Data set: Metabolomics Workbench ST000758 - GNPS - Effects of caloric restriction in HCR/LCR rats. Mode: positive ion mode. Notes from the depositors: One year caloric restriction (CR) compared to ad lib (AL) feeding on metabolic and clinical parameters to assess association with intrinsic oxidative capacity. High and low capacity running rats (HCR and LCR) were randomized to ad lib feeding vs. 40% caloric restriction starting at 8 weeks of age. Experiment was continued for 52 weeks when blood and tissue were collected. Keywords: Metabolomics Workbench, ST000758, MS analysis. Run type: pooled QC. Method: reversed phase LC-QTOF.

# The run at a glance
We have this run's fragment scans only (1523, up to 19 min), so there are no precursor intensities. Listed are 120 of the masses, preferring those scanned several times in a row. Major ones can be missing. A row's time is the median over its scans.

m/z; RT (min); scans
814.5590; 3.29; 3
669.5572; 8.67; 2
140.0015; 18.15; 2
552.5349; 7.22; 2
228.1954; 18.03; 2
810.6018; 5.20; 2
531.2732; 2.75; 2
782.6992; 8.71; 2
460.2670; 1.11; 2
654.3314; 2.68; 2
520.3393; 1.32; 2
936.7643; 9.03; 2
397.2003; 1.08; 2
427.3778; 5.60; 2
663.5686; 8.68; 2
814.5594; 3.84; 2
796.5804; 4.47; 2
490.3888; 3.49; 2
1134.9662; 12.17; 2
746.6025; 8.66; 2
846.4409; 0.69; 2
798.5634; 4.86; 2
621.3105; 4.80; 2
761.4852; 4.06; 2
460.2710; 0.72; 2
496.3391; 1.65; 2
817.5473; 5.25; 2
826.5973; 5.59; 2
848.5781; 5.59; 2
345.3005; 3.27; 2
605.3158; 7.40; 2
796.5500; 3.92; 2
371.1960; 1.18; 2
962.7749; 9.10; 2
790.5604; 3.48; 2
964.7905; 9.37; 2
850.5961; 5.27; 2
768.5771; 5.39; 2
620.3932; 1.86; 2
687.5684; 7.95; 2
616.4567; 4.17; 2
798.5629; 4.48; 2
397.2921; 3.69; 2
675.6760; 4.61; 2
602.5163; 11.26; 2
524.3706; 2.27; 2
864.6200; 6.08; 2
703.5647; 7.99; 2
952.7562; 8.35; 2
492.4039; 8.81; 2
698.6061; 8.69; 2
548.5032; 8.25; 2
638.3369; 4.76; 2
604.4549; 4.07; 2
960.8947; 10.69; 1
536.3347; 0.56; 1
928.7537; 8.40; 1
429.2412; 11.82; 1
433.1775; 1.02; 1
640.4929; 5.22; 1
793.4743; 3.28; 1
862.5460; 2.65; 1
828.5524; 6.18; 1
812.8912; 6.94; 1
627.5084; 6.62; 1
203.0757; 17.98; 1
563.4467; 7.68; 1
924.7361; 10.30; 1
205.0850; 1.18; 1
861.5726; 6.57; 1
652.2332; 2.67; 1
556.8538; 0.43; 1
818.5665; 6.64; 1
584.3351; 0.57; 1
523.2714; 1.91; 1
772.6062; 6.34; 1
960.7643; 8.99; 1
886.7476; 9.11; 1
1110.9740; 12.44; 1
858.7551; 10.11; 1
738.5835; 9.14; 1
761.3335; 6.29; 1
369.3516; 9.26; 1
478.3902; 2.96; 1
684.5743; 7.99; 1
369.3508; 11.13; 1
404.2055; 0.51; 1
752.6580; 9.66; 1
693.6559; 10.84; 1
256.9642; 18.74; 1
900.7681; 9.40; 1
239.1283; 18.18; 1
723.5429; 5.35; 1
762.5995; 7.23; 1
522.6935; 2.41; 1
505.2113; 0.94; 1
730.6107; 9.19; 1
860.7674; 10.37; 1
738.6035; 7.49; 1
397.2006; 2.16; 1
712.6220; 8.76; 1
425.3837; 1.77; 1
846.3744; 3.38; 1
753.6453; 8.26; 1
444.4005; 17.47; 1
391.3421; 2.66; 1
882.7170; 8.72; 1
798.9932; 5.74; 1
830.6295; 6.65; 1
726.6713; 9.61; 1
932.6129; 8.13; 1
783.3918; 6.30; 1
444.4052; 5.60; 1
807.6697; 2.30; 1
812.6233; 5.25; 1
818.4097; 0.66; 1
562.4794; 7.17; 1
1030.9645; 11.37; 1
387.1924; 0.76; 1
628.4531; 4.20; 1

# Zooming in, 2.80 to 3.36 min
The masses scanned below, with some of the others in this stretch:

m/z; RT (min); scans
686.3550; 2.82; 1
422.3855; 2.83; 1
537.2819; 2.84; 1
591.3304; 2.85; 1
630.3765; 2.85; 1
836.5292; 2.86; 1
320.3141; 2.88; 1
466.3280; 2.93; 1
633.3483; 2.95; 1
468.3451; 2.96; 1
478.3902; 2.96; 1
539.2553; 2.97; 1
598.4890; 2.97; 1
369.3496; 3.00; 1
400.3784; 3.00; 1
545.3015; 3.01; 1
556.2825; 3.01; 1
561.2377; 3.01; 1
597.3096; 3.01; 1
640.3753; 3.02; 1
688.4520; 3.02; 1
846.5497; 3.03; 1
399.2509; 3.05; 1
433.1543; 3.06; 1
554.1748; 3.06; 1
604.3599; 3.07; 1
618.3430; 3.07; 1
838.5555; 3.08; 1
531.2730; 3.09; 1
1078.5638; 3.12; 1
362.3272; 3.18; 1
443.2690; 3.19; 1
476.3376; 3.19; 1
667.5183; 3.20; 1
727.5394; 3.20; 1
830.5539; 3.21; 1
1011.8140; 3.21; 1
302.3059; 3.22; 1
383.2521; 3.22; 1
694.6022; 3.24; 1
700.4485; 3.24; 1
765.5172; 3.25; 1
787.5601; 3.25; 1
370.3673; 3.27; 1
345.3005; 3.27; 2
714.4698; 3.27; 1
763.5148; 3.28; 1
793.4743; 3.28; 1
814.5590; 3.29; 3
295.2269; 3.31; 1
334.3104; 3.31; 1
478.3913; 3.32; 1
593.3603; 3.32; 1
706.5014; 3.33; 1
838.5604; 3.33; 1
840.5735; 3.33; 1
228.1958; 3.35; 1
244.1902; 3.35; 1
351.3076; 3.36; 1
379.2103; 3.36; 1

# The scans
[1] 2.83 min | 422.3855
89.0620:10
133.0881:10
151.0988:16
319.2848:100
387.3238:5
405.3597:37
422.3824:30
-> Likely formula C23H48O5 ([M+NH4]+, ion C23H52NO5+). Confidence 0.97. Class: Organooxygen compounds.
Fragment ions: 319.2848: C18H39O4+ | 405.3597: C23H49O5+ (NH3 lost) | 422.3824: C23H52NO5+ precursor

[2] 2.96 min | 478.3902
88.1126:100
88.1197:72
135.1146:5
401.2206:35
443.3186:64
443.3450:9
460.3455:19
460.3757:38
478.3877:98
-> The ion is C29H52NO4+. A better scan would help confirm this.

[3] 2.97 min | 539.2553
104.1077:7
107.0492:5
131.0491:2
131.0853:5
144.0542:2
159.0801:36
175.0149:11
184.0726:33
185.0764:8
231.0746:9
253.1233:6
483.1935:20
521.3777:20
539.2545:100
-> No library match. No confident formula. Neutral losses: C4H8 to 483.1935. Low-mass fragments fit 131.0853 C10H11+, 104.1077 C5H14NO+. Possible markers: 104.1077 (choline).

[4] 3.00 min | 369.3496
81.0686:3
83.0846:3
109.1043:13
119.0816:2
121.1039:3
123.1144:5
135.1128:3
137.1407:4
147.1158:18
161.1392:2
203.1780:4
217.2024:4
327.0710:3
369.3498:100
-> Tentative composition C27H45+.

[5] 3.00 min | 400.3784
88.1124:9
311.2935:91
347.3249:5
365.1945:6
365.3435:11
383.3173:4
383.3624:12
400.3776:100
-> Tentative composition C24H50NO3+. Confidence 0.72.
Possible structures for C24H50NO3 [M]+ (probability): 14% 2-hydroxyethyl-dimethyl-(2-octadecanoyloxyethyl)azanium, CCCCCCCCCCCCCCCCCC(=O)OCC[N+](C)(C)CCO | 86% something else
Fragment ions: 88.1124: C5H14N+ | 311.2935: C20H39O2+ (C4H11NO lost) | 365.3435: C24H45O2+ (H2O + NH3 lost) | 400.3776: C24H50NO3+ precursor

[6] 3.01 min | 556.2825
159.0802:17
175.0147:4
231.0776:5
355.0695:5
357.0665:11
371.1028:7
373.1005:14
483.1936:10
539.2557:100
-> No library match. Ranked ion formulas (unconfirmed): C30H42N3O5S+ 0.17. Neutral losses: NH3 to 539.2557.

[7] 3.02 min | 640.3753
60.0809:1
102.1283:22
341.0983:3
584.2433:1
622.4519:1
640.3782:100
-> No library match. No confident formula. Low-mass fragments fit 102.1283 C6H16N+, 60.0809 C3H10N+.

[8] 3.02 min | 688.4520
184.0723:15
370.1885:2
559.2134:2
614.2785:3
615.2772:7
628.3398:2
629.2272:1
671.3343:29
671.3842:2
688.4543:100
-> Tentative composition C36H67NO9P+. A better scan would help confirm this.

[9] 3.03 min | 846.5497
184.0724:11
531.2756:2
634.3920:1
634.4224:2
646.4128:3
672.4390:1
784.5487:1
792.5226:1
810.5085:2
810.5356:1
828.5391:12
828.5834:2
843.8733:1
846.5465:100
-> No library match. No confident formula. Neutral losses: H2O to 828.5391, 3 H2O to 792.5226.

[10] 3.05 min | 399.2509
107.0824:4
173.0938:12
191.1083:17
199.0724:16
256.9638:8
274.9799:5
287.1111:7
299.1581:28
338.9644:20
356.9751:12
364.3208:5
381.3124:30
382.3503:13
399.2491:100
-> The ion is C18H40O7P+.

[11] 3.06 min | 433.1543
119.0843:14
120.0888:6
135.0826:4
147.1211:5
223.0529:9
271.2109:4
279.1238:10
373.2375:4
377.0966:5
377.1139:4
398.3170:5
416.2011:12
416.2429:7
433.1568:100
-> Tentative composition C33H21O+. May be an in-source fragment.

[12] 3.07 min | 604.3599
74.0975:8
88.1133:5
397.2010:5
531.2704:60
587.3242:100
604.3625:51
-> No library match. Ranked ion formulas (unconfirmed): C30H55NO9P+ 0.31. Low-mass fragments fit 88.1133 C5H14N+, 74.0975 C4H12N+.

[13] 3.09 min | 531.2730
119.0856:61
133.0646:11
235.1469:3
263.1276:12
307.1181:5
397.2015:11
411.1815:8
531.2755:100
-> Tentative composition C33H39O6+. Another ion of the same compound would help confirm this. Confidence 0.77.
Fragment ions: 119.0856: C9H11+ | 133.0646: C9H9O+ | 235.1469: C18H19+ | 263.1276: C15H19O4+ | 307.1181: C16H19O6+ | 397.2015: C24H29O5+ | 411.1815: C24H27O6+ | 531.2755: C33H39O6+ precursor

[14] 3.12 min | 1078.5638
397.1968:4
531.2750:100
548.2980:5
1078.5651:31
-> Tentative composition C66H80NO12+. Another ion of the same compound would help confirm this. Some main peaks are unassigned, so the spectrum may be mixed.

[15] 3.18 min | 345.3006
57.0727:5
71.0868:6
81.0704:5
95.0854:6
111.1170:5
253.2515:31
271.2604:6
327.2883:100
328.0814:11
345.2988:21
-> The ion is C20H41O4+. Confidence 1.00. Class: Glycerolipids.
Fragment ions: 81.0704: C6H9+ | 95.0854: C7H11+ | 111.1170: C8H15+ | 253.2515: C17H33O+ (C3H8O3 lost) | 327.2883: C20H39O3+ (H2O lost) | 345.2988: C20H41O4+ precursor

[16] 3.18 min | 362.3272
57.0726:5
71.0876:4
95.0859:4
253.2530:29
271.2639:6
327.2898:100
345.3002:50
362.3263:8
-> Probably MG 17:0, C20H40O4, as [M+NH4]+. Confidence 0.83.
Fragment ions: 95.0859: C7H11+ | 253.2530: C17H33O+ | 271.2639: C17H35O2+ (C3H9NO2 lost) | 327.2898: C20H39O3+ (H2O + NH3 lost) | 345.3002: C20H41O4+ (NH3 lost) | 362.3263: C20H44NO4+ precursor

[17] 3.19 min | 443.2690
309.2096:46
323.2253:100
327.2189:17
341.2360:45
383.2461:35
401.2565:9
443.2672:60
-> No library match. Ranked ion formulas (unconfirmed): C29H35N2O2+ 0.46.

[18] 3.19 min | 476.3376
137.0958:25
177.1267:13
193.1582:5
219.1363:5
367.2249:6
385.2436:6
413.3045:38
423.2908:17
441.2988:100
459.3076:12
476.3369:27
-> Likely formula C28H42O5 ([M+NH4]+, ion C28H46NO5+). Confidence 0.82.
Fragment ions: 137.0958: C9H13O+ | 177.1267: C12H17O+ | 193.1582: C13H21O+ | 413.3045: C27H41O3+ (CH5NO2 lost) | 423.2908: C28H39O3+ (2 H2O + NH3 lost) | 441.2988: C28H41O4+ (H2O + NH3 lost) | 459.3076: C28H43O5+ (NH3 lost) | 476.3369: C28H46NO5+ precursor

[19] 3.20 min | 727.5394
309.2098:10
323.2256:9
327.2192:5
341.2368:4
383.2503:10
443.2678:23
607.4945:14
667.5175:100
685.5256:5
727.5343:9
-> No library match. Ranked ion formulas (unconfirmed): C38H81O8P2+ 0.20; C40H76N2O7P+ 0.10. Neutral losses: C2H4O2 to 667.5175.

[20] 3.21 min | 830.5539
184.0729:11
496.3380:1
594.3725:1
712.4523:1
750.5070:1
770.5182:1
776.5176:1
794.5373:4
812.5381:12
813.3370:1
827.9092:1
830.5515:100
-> Tentative composition C44H81NO11P+. Another ion of the same compound would help confirm this. Confidence 0.65.
Fragment ions: 184.0729: C5H15NO4P+ | 496.3380: C24H51NO7P+ | 712.4523: C38H67NO9P+ | 750.5070: C42H73NO8P+ | 776.5176: C44H75NO8P+ (3 H2O lost) | 794.5373: C44H77NO9P+ (2 H2O lost) | 830.5515: C44H81NO11P+ precursor

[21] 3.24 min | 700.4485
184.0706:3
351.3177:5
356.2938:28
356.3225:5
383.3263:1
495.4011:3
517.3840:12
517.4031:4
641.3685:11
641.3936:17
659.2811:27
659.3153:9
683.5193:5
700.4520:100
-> Tentative composition C35H68NNaO9P+. Another ion of the same compound would help confirm this.

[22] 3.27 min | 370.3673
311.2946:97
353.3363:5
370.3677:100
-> The ion is C23H48NO2+. A better scan would help confirm this. Confidence 0.98.
Fragment ions: 311.2946: C20H39O2+ (C3H9N lost) | 370.3677: C23H48NO2+ precursor

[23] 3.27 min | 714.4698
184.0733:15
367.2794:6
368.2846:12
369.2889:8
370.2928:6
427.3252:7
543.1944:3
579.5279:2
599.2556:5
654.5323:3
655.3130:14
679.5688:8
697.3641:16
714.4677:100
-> Tentative composition C38H69NO9P+.

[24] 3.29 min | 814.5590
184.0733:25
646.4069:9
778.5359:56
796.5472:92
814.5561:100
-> Tentative composition C44H81NO10P+. Confidence 0.83. Class: Glycerophospholipids.
Fragment ions: 184.0733: C5H15NO4P+ | 646.4069: C33H61NO9P+ | 778.5359: C44H77NO8P+ (2 H2O lost) | 796.5472: C44H79NO9P+ (H2O lost) | 814.5561: C44H81NO10P+ precursor

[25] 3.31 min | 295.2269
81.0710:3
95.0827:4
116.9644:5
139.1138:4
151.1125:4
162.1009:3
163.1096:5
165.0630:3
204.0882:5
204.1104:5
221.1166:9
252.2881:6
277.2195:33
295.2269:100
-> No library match. No confident formula. Low-mass fragments fit 151.1125 C10H15O+, 81.0710 C6H9+.

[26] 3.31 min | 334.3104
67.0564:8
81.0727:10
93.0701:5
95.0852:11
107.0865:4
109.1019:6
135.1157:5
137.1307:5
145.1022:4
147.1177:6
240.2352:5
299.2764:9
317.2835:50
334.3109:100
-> The ion is C22H40NO+. A better scan would help confirm this. Confidence 0.94.
Fragment ions: 93.0701: C7H9+ | 95.0852: C7H11+ | 107.0865: C8H11+ | 109.1019: C8H13+ | 145.1022: C11H13+ | 147.1177: C11H15+ | 317.2835: C22H37O+ (NH3 lost) | 334.3109: C22H40NO+ precursor

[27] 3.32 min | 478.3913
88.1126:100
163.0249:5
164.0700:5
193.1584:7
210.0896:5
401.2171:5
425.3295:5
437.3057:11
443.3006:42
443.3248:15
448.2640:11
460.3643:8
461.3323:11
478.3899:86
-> Tentative composition C29H52NO4+. A better scan would help confirm this. Confidence 0.89.
Fragment ions: 88.1126: C5H14N+ | 164.0700: C9H10NO2+ | 193.1584: C13H21O+ | 478.3899: C29H52NO4+ precursor

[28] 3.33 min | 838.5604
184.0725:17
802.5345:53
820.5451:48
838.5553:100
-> Tentatively the lipid PC 38:6;O2 (C46H80NO10P, [M+H]+). Confidence 0.51.
Fragment ions: 184.0725: C5H15NO4P+ | 802.5345: C46H77NO8P+ (2 H2O lost) | 820.5451: C46H79NO9P+ (H2O lost) | 838.5553: C46H81NO10P+ precursor

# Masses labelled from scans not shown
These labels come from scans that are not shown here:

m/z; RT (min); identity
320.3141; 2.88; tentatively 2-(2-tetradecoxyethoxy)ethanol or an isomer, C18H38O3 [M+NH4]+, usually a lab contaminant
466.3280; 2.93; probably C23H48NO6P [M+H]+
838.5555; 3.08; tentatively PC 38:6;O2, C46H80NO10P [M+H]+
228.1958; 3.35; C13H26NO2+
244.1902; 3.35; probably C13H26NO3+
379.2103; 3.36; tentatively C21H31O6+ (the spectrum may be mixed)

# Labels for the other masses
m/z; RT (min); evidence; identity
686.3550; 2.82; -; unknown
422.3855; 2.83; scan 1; probably C23H48O5 [M+NH4]+
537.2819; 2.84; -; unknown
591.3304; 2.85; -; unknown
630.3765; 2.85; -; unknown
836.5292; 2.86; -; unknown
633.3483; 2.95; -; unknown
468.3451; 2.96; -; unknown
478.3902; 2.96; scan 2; probably C29H52NO4+
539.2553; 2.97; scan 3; unknown
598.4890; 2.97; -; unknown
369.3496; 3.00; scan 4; tentatively C27H45+
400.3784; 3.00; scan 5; tentatively C24H50NO3+
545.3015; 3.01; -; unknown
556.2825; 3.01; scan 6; unknown
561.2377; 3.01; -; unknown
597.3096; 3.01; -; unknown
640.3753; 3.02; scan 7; unknown
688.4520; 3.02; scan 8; tentatively C36H67NO9P+
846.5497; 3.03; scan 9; unknown
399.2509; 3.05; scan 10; probably C18H40O7P+
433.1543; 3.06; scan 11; tentatively C33H21O+
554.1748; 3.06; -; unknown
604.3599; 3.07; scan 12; unknown
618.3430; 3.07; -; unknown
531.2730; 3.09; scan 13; tentatively C33H39O6+
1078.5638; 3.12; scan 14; tentatively C66H80NO12+ (the spectrum may be mixed)
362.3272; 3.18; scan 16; likely MG 17:0, C20H40O4 [M+NH4]+
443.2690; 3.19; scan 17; unknown
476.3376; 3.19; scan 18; probably C28H42O5 [M+NH4]+
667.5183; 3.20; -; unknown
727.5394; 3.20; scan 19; unknown
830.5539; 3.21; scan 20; tentatively C44H81NO11P+
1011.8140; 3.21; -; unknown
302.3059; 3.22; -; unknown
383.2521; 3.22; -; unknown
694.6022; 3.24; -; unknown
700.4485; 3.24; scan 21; tentatively C35H68NNaO9P+
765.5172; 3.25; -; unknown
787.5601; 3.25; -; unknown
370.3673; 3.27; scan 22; probably C23H48NO2+
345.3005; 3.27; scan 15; C20H41O4+
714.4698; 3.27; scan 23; tentatively C38H69NO9P+
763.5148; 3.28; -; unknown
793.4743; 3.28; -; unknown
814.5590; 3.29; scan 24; tentatively C44H81NO10P+
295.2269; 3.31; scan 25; unknown
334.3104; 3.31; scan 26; probably C22H40NO+
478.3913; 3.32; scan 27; tentatively C29H52NO4+
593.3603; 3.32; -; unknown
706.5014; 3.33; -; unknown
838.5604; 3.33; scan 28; tentatively PC 38:6;O2, C46H80NO10P [M+H]+
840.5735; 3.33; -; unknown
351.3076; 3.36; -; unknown